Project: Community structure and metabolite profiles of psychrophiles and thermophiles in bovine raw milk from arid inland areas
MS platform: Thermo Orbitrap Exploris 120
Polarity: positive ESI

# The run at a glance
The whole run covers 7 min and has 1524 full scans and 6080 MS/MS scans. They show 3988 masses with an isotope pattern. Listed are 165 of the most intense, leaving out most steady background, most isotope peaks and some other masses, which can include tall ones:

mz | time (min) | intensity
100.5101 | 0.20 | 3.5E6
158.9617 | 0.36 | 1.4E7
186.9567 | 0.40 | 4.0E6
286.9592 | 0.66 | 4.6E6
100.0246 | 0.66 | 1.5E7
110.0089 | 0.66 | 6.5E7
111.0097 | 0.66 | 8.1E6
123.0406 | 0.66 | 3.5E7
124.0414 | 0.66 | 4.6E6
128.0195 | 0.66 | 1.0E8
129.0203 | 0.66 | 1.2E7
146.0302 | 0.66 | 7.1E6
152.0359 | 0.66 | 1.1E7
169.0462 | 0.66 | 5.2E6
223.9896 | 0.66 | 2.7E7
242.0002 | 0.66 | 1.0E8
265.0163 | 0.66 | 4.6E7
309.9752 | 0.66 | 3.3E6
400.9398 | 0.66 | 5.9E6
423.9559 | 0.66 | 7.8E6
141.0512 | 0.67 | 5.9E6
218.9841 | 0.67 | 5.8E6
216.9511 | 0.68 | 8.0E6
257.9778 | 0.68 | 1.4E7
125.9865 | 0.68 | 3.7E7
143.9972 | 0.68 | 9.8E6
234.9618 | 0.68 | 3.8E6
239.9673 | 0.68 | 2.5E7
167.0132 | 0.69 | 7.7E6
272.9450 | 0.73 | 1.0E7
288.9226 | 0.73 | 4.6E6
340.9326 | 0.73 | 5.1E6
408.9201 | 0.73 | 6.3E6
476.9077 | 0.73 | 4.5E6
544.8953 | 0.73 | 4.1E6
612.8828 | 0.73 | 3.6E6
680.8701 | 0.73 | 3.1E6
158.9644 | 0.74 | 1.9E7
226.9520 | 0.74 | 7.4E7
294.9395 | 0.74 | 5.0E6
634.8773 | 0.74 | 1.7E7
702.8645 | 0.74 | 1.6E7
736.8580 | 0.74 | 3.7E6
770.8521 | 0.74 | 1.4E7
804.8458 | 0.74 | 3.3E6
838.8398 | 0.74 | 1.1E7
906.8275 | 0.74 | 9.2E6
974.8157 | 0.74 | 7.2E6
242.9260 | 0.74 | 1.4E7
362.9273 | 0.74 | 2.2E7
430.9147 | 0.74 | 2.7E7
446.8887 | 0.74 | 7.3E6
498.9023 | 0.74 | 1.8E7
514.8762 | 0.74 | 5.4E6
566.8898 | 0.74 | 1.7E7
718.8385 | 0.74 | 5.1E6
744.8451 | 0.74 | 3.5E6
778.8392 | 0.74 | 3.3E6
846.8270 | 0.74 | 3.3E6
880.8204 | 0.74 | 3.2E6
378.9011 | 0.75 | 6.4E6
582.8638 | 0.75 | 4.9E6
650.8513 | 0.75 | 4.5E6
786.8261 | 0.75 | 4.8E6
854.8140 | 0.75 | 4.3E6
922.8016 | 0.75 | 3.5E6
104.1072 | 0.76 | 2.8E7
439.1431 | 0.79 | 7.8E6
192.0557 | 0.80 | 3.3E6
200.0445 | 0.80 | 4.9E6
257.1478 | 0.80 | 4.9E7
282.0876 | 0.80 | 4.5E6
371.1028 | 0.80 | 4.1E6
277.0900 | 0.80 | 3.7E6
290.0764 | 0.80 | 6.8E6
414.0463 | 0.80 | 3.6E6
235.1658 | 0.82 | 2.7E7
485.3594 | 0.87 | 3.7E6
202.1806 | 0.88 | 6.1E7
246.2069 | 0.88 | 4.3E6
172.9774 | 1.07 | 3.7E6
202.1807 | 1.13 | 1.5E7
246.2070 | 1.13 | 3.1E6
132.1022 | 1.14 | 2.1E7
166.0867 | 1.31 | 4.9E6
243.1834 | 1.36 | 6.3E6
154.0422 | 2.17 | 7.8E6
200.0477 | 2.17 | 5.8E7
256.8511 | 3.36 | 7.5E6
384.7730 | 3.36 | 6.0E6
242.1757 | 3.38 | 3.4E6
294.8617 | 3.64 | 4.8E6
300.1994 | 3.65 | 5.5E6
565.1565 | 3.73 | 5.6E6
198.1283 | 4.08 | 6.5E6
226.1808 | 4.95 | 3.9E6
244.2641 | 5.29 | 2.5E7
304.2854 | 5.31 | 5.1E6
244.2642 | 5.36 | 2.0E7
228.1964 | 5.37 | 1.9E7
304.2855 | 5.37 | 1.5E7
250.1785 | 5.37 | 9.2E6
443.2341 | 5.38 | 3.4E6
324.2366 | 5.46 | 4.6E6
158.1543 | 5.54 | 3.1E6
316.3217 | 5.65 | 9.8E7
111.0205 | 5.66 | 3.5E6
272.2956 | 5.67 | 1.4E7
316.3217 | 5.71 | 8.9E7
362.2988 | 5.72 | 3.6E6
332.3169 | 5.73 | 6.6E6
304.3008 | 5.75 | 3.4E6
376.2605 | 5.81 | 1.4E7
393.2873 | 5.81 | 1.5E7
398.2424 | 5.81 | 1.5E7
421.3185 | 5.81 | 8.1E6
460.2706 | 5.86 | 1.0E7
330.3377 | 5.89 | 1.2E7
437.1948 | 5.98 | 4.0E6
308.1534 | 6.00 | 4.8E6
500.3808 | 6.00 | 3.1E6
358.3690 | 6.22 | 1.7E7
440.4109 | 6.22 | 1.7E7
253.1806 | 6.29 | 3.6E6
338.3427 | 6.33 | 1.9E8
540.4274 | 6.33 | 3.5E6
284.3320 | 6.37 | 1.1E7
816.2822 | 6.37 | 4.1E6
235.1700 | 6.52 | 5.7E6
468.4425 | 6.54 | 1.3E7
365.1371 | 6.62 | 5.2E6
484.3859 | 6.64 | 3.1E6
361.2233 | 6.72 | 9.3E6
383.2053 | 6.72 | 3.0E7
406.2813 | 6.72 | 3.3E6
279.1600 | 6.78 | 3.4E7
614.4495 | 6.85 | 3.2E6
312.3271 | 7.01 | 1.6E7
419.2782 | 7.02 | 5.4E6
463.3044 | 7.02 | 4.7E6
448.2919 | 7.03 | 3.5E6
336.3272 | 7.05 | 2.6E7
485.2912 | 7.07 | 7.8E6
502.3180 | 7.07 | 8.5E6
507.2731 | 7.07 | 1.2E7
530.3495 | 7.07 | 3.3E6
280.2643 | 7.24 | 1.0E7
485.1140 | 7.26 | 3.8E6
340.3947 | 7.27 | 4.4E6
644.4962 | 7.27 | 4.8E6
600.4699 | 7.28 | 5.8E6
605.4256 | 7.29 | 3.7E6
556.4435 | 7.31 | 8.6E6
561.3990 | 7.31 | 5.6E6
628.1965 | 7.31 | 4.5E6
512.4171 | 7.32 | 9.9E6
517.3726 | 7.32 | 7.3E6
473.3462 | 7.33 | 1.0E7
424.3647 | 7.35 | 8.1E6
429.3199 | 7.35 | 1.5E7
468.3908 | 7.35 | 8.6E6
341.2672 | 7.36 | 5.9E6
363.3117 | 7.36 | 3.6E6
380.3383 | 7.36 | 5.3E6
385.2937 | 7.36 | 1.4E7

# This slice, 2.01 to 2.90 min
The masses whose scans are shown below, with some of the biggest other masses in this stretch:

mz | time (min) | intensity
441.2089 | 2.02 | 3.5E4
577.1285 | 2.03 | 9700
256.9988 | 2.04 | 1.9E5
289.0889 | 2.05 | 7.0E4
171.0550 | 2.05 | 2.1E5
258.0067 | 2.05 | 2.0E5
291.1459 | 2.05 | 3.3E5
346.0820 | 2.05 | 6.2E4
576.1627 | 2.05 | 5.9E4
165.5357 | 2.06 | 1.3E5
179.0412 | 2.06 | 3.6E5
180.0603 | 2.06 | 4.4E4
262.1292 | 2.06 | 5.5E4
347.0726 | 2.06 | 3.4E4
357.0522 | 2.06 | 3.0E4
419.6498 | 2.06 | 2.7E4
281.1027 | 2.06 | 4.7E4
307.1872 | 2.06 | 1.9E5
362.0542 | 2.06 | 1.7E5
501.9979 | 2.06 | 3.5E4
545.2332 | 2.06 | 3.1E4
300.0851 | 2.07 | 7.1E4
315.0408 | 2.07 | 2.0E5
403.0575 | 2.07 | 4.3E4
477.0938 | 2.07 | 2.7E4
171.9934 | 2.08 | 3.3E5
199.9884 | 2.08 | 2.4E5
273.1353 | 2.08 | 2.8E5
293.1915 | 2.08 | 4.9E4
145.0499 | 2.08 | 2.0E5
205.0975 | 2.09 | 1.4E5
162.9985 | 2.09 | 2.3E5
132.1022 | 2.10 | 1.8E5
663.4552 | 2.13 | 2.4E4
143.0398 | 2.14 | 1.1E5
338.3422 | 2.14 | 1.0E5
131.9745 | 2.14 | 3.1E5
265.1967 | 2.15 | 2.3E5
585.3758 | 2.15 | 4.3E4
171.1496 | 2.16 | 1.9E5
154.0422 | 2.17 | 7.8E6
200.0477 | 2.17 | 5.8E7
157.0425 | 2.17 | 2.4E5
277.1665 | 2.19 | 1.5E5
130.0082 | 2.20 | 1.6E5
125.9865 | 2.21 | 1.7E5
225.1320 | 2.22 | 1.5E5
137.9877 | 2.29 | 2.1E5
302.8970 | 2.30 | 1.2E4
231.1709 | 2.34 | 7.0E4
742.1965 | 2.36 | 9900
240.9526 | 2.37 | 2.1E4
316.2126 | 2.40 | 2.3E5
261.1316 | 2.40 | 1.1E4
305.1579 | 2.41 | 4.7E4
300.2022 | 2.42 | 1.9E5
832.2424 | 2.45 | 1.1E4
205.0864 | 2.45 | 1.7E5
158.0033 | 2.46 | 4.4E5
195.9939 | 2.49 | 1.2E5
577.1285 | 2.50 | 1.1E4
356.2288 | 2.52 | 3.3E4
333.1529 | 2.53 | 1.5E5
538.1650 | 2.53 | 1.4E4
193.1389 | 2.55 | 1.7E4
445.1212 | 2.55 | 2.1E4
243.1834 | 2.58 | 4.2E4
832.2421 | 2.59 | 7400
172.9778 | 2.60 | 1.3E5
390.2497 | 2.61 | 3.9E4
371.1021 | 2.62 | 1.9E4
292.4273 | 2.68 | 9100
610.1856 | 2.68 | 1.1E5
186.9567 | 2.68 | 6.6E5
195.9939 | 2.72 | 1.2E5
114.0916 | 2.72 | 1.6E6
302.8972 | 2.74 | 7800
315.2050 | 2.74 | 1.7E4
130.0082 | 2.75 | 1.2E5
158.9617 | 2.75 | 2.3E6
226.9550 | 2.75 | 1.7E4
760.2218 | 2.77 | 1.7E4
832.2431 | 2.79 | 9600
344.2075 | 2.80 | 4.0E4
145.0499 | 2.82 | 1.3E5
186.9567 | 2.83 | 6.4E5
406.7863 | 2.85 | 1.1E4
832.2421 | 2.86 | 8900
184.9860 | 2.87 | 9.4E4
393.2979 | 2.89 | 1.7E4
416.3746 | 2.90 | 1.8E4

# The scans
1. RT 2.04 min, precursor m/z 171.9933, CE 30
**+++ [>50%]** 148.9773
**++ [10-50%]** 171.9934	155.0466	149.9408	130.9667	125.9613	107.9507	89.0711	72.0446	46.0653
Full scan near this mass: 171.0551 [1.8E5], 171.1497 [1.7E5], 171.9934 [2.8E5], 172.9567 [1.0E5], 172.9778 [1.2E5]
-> Reads as inorganic or metal-containing ion.

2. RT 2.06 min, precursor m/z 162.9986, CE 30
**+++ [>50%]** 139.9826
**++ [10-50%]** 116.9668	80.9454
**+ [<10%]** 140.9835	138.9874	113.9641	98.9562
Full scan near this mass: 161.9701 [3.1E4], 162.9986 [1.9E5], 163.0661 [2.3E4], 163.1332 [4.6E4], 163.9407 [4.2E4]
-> Reads as inorganic or metal-containing ion.

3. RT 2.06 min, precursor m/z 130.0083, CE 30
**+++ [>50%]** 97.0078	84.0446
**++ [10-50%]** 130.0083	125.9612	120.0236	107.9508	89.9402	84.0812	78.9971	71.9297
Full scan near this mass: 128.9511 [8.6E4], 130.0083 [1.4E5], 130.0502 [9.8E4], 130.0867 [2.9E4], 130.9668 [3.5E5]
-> Reads as aluminium adduct ion (AlC3H5NO3+). The spectrum may be mixed.

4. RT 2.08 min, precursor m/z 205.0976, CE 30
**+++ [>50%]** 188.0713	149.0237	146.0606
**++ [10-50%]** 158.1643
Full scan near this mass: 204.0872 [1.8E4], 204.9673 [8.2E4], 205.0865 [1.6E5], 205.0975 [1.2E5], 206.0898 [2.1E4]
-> [M+H]+ of C11H12N2O2; best candidate, uncertain: Tryptophan, NC(Cc1c[nH]c2ccccc12)C(=O)O. The spectrum may be mixed.
Possible structures for C11H12N2O2 [M+H]+ (probability):
  Tryptophan, NC(Cc1c[nH]c2ccccc12)C(=O)O, p=58%
  2-(1H-indol-3-ylmethylamino)acetic acid, O=C(O)CNCc1c[nH]c2ccccc12, p=9%
  none of these, p=33%
Annotated peaks:
  188.0713: C11H10NO2+ loss of NH3
  146.0606: C9H8NO+ loss of C2H5NO

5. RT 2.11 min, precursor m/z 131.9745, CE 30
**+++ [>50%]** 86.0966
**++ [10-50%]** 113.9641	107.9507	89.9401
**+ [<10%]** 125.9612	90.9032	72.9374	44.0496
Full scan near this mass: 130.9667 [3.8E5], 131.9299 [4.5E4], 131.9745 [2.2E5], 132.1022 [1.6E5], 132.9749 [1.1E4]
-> Reads as iron adduct ion (FeC2H6NO2+). A better scan would help confirm this.

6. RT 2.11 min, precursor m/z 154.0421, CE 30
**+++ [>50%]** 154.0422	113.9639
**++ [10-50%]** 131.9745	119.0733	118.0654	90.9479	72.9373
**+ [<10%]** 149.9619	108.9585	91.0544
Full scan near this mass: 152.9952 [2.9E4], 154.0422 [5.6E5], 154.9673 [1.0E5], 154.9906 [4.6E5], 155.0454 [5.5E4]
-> Composition C8H9ClN+; not identified further. May be an in-source fragment.

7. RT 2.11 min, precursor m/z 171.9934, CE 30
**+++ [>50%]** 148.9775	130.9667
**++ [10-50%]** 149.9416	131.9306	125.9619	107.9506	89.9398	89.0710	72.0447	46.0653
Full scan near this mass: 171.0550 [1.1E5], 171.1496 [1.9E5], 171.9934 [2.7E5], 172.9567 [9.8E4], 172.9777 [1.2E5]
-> Reads as inorganic or metal-containing ion.

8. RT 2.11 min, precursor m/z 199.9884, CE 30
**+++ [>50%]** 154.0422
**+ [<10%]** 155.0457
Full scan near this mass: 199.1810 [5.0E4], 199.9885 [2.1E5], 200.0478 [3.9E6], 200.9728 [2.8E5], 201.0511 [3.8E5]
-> Reads as inorganic or metal-containing ion. A better scan would help confirm this. The spectrum may be mixed.

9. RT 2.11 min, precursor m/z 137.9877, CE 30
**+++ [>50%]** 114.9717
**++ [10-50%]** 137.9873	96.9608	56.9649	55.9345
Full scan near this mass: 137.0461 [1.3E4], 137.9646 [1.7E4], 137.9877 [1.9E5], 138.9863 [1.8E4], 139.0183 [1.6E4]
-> Reads as inorganic or metal-containing ion.

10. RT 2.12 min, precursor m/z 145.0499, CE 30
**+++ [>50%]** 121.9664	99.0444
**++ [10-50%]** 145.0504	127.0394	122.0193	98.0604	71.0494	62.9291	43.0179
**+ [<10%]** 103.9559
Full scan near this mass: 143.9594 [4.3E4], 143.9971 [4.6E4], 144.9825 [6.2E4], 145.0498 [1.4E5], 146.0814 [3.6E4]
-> Composition C6H9O4+; not identified further.
Annotated peaks:
  145.0504: C6H9O4+ (precursor)
  127.0394: C6H7O3+ loss of H2O
  99.0444: C5H7O2+ loss of CH2O2
  71.0494: C4H7O+ loss of C2H2O3
  43.0179: C2H3O+ loss of C4H6O3

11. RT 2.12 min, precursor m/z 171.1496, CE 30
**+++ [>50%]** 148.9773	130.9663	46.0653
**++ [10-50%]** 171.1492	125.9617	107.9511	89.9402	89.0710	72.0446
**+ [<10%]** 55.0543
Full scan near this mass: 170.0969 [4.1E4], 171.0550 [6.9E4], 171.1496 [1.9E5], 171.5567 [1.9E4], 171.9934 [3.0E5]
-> Best ion formula, uncertain: C9H19N2O+. Much of the strong signal is not assigned to this ion.

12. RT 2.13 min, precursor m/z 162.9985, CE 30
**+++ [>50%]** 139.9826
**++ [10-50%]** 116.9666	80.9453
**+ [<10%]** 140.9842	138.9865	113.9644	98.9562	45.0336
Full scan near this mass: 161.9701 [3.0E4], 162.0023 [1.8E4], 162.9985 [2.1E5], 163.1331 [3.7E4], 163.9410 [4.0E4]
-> Reads as inorganic or metal-containing ion.

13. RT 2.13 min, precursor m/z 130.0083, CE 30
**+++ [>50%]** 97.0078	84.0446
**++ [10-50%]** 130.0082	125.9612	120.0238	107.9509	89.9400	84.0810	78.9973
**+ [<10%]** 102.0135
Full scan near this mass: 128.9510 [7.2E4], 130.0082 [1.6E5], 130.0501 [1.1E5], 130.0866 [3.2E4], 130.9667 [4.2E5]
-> Reads as aluminium adduct ion (AlC3H5NO3+). The spectrum may be mixed.

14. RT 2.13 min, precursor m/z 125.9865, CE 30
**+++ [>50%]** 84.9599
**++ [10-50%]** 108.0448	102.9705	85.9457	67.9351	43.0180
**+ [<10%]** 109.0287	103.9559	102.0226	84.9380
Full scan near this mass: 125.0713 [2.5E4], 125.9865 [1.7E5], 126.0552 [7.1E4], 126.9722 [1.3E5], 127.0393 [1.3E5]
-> Reads as inorganic or metal-containing ion.

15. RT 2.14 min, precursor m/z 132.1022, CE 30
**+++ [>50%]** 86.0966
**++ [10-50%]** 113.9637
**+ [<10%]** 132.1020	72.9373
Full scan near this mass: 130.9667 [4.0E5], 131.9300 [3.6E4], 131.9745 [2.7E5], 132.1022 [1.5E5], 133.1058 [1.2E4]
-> Tentatively Isoleucine, CCC(C)C(N)C(=O)O or a related isomer (C6H13NO2, [M+H]+). Class: Carboxylic acids and derivatives. The spectrum may be mixed.
Annotated peaks:
  132.1020: C6H14NO2+ (precursor)
  86.0966: C5H12N+ loss of CH2O2

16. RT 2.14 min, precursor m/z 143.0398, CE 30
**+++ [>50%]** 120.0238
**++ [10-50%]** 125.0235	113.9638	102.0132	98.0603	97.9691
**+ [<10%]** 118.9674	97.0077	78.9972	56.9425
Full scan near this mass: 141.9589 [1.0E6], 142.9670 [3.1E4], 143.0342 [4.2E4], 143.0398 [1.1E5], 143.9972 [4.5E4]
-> By mass alone: 98.0603 C5H8NO+. The spectrum may be mixed.

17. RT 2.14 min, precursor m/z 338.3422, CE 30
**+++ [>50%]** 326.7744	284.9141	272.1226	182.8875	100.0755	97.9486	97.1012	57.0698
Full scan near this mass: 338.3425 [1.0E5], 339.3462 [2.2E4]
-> Composition C22H44NO+; not identified further. A better scan would help confirm this. Much of the strong signal is not assigned to this ion.

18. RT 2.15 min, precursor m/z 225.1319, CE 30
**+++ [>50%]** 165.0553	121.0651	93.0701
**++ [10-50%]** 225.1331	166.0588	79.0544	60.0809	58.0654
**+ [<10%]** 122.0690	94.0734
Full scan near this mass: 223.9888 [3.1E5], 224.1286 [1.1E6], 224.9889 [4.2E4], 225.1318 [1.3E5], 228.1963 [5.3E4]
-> Composition C12H18NO3+; not identified further. What was isolated is the M+1 isotope of that ion.

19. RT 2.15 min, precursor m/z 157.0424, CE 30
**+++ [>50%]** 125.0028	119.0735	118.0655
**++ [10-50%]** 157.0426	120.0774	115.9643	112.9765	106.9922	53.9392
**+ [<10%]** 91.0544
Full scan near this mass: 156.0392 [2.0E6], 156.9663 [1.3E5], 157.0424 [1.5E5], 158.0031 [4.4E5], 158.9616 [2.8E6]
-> By mass alone: 91.0544 C7H7+. The spectrum may be mixed.

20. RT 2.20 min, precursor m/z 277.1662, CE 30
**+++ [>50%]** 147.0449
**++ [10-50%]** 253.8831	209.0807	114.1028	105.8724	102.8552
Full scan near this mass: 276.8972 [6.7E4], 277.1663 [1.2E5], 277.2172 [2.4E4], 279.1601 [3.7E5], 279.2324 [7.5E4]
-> [M+H]+ of C14H20N4O2; best candidate, uncertain: Coumaroyl agmatine, NC(N)=NCCCCNC(=O)C=Cc1ccc(O)cc1. Class: Cinnamic acids and derivatives. A better scan would help confirm this.
Possible structures for C14H20N4O2 [M+H]+ (probability):
  Coumaroyl agmatine, NC(N)=NCCCCNC(=O)C=Cc1ccc(O)cc1, p=55%
  none of these, p=45%
Annotated peaks:
  147.0449: C9H7O2+ loss of C5H14N4
  114.1028: C5H12N3+ loss of C9H9NO2

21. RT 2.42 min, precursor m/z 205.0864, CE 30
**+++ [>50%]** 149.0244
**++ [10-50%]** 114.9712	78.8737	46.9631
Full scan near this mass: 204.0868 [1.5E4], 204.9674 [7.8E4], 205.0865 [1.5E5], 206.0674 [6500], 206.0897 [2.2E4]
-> Ion C12H13O3+, likely [M+H]+ of C12H12O3; structure open.
Possible structures for C12H14O4 [M+H-H2O]+ (probability):
  Monobutyl phthalate, CCCCOC(=O)c1ccccc1C(=O)O, p=11%
  none of these, p=89%
Annotated peaks:
  149.0244: C8H5O3+ loss of C4H8

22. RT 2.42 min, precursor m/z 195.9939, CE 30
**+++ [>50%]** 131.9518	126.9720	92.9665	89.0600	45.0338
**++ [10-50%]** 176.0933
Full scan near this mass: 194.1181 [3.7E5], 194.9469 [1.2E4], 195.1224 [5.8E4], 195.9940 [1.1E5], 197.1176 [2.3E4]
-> Reads as inorganic or metal-containing ion.

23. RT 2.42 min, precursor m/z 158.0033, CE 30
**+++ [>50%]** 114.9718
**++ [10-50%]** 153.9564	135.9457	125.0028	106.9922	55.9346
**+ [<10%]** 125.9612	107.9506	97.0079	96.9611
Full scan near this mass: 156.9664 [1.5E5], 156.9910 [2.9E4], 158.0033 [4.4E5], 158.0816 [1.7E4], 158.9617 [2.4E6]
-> Reads as inorganic or metal-containing ion.

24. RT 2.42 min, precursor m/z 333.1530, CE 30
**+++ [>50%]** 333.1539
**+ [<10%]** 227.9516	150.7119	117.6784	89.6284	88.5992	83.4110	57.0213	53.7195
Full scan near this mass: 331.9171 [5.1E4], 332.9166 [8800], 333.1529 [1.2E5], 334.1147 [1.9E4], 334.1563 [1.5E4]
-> Best ion formula, uncertain: C13H26NaO8+. A better scan would help confirm this.

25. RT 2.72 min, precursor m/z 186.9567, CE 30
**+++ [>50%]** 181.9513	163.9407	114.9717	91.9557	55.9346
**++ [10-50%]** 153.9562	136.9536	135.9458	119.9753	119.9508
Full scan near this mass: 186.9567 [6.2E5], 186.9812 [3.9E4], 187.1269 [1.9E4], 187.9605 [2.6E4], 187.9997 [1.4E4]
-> Reads as inorganic or metal-containing ion.

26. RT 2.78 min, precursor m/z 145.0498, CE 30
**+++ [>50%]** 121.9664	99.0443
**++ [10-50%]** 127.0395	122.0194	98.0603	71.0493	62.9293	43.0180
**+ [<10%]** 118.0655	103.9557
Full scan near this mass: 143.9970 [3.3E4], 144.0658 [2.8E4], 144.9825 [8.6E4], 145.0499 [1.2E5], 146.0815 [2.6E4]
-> Composition C6H9O4+; not identified further. Much of the strong signal is not assigned to this ion.

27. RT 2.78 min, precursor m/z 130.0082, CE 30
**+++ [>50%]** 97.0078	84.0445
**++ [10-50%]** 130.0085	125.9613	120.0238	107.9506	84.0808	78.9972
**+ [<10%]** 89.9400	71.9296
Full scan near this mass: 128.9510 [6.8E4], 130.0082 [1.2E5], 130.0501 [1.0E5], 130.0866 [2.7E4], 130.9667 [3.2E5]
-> Reads as aluminium adduct ion (AlC3H5NO3+). The spectrum may be mixed.

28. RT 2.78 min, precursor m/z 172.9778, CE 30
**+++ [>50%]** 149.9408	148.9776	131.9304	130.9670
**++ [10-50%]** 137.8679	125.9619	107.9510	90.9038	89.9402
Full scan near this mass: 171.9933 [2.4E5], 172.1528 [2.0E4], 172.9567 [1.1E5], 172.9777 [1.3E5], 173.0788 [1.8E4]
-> Reads as inorganic or metal-containing ion. The spectrum may be mixed.

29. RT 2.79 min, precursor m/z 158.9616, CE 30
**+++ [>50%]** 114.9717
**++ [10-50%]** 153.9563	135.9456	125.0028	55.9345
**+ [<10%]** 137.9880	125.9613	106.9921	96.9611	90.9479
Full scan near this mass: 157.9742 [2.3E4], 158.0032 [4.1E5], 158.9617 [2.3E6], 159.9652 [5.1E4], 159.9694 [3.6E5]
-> Reads as salt cluster ion.

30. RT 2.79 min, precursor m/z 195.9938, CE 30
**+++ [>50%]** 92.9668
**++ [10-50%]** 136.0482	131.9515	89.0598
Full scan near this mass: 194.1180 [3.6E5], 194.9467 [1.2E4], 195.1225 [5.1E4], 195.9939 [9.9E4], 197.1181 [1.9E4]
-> Reads as inorganic or metal-containing ion. A better scan would help confirm this.

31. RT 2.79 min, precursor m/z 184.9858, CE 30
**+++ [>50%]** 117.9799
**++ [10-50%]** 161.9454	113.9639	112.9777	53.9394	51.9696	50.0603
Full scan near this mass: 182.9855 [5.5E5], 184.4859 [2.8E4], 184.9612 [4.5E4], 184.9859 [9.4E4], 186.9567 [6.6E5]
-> Reads as inorganic or metal-containing ion. The spectrum may be mixed.

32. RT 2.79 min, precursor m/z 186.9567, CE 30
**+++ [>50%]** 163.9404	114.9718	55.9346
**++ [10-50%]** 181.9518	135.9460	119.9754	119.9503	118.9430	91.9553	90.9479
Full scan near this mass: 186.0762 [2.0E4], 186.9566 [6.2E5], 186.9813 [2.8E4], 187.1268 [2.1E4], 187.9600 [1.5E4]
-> Reads as inorganic or metal-containing ion.

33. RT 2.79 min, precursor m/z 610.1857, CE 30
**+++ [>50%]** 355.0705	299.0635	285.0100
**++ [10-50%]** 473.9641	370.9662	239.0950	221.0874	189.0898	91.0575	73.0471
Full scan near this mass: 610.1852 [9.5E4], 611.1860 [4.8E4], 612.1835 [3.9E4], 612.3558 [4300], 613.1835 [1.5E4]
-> Reads as siloxane background ion.

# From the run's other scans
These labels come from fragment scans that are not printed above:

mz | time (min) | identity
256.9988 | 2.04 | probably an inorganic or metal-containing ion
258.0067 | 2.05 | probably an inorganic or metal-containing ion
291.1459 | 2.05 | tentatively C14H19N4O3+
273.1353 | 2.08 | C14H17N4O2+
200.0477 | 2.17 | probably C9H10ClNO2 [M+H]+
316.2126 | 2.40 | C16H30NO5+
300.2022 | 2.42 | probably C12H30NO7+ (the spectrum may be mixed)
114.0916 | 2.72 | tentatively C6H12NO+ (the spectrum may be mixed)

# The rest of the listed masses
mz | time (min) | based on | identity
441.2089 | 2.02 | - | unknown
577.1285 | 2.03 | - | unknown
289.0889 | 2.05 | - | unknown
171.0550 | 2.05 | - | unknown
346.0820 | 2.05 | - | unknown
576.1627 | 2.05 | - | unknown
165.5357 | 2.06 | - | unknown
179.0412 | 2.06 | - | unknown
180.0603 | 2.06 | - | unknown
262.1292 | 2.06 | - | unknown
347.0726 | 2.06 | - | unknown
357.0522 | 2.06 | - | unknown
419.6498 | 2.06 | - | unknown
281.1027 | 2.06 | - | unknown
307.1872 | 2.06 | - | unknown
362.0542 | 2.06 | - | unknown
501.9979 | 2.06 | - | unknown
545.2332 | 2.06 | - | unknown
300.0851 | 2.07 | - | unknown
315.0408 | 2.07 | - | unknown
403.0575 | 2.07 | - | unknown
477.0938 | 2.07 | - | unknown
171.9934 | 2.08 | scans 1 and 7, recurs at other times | probably an inorganic or metal-containing ion (perhaps background, or a peak's tail)
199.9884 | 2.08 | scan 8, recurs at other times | probably an inorganic or metal-containing ion (perhaps background, or a peak's tail)
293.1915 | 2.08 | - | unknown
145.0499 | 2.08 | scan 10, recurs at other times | C6H9O4+ (perhaps background, or a peak's tail)
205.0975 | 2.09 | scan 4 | tentatively Tryptophan, C11H12N2O2 [M+H]+ (the spectrum may be mixed)
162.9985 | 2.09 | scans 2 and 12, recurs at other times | probably an inorganic or metal-containing ion (perhaps background, or a peak's tail)
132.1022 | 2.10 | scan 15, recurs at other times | tentatively Isoleucine or an isomer, C6H13NO2 [M+H]+ (the spectrum may be mixed) (perhaps background, or a peak's tail)
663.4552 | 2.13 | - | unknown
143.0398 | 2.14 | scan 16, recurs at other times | unknown (perhaps background, or a peak's tail)
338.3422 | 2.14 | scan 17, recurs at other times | probably C22H44NO+ (the spectrum may be mixed) (perhaps background, or a peak's tail)
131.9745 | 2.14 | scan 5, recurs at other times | probably an iron adduct ion (perhaps background, or a peak's tail)
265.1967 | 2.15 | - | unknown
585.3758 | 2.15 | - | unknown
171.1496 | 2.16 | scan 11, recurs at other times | tentatively C9H19N2O+ (the spectrum may be mixed) (perhaps background, or a peak's tail)
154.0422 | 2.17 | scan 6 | probably C8H9ClN+
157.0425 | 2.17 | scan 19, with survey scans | probably an isotope peak of 154.0422
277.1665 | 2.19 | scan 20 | tentatively Coumaroyl agmatine, C14H20N4O2 [M+H]+
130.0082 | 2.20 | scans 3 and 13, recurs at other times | probably an aluminium adduct ion (perhaps background, or a peak's tail)
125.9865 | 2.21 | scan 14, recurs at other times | probably an inorganic or metal-containing ion (perhaps background, or a peak's tail)
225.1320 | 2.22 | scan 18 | perhaps an isotope peak of C12H18NO3+
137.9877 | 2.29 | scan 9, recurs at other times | probably an inorganic or metal-containing ion (perhaps background, or a peak's tail)
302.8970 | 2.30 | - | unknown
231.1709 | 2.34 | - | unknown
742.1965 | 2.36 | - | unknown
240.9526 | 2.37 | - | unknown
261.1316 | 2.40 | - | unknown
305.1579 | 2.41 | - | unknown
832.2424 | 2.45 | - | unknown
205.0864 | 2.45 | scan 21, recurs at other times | probably C12H12O3 [M+H]+ (perhaps background, or a peak's tail)
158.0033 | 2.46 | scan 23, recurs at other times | probably an inorganic or metal-containing ion (perhaps background, or a peak's tail)
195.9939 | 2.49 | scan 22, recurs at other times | probably an inorganic or metal-containing ion (perhaps background, or a peak's tail)
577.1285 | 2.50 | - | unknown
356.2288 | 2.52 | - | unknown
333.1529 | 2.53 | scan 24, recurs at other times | tentatively C13H26NaO8+ (perhaps background, or a peak's tail)
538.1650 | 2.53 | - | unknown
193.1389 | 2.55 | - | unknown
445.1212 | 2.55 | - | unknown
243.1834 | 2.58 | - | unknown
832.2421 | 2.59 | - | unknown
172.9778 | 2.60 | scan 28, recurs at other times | probably an inorganic or metal-containing ion (perhaps background, or a peak's tail)
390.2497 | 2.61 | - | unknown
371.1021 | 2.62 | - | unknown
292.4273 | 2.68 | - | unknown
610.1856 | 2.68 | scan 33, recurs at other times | probably a siloxane background ion (perhaps background, or a peak's tail)
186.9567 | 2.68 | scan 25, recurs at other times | probably an inorganic or metal-containing ion (perhaps background, or a peak's tail)
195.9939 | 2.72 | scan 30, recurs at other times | probably an inorganic or metal-containing ion (perhaps background, or a peak's tail)
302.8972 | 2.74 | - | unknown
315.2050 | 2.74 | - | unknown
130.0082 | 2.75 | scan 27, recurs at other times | probably an aluminium adduct ion (perhaps background, or a peak's tail)
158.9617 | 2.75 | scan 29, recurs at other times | probably a salt cluster ion (perhaps background, or a peak's tail)
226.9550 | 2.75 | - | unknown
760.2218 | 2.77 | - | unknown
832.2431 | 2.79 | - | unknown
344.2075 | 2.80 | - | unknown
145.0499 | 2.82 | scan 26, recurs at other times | probably C6H9O4+ (the spectrum may be mixed) (perhaps background, or a peak's tail)
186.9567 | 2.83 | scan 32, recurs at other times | probably an inorganic or metal-containing ion (perhaps background, or a peak's tail)
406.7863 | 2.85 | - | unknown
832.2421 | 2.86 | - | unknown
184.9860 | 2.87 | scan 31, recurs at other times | probably an inorganic or metal-containing ion (perhaps background, or a peak's tail)
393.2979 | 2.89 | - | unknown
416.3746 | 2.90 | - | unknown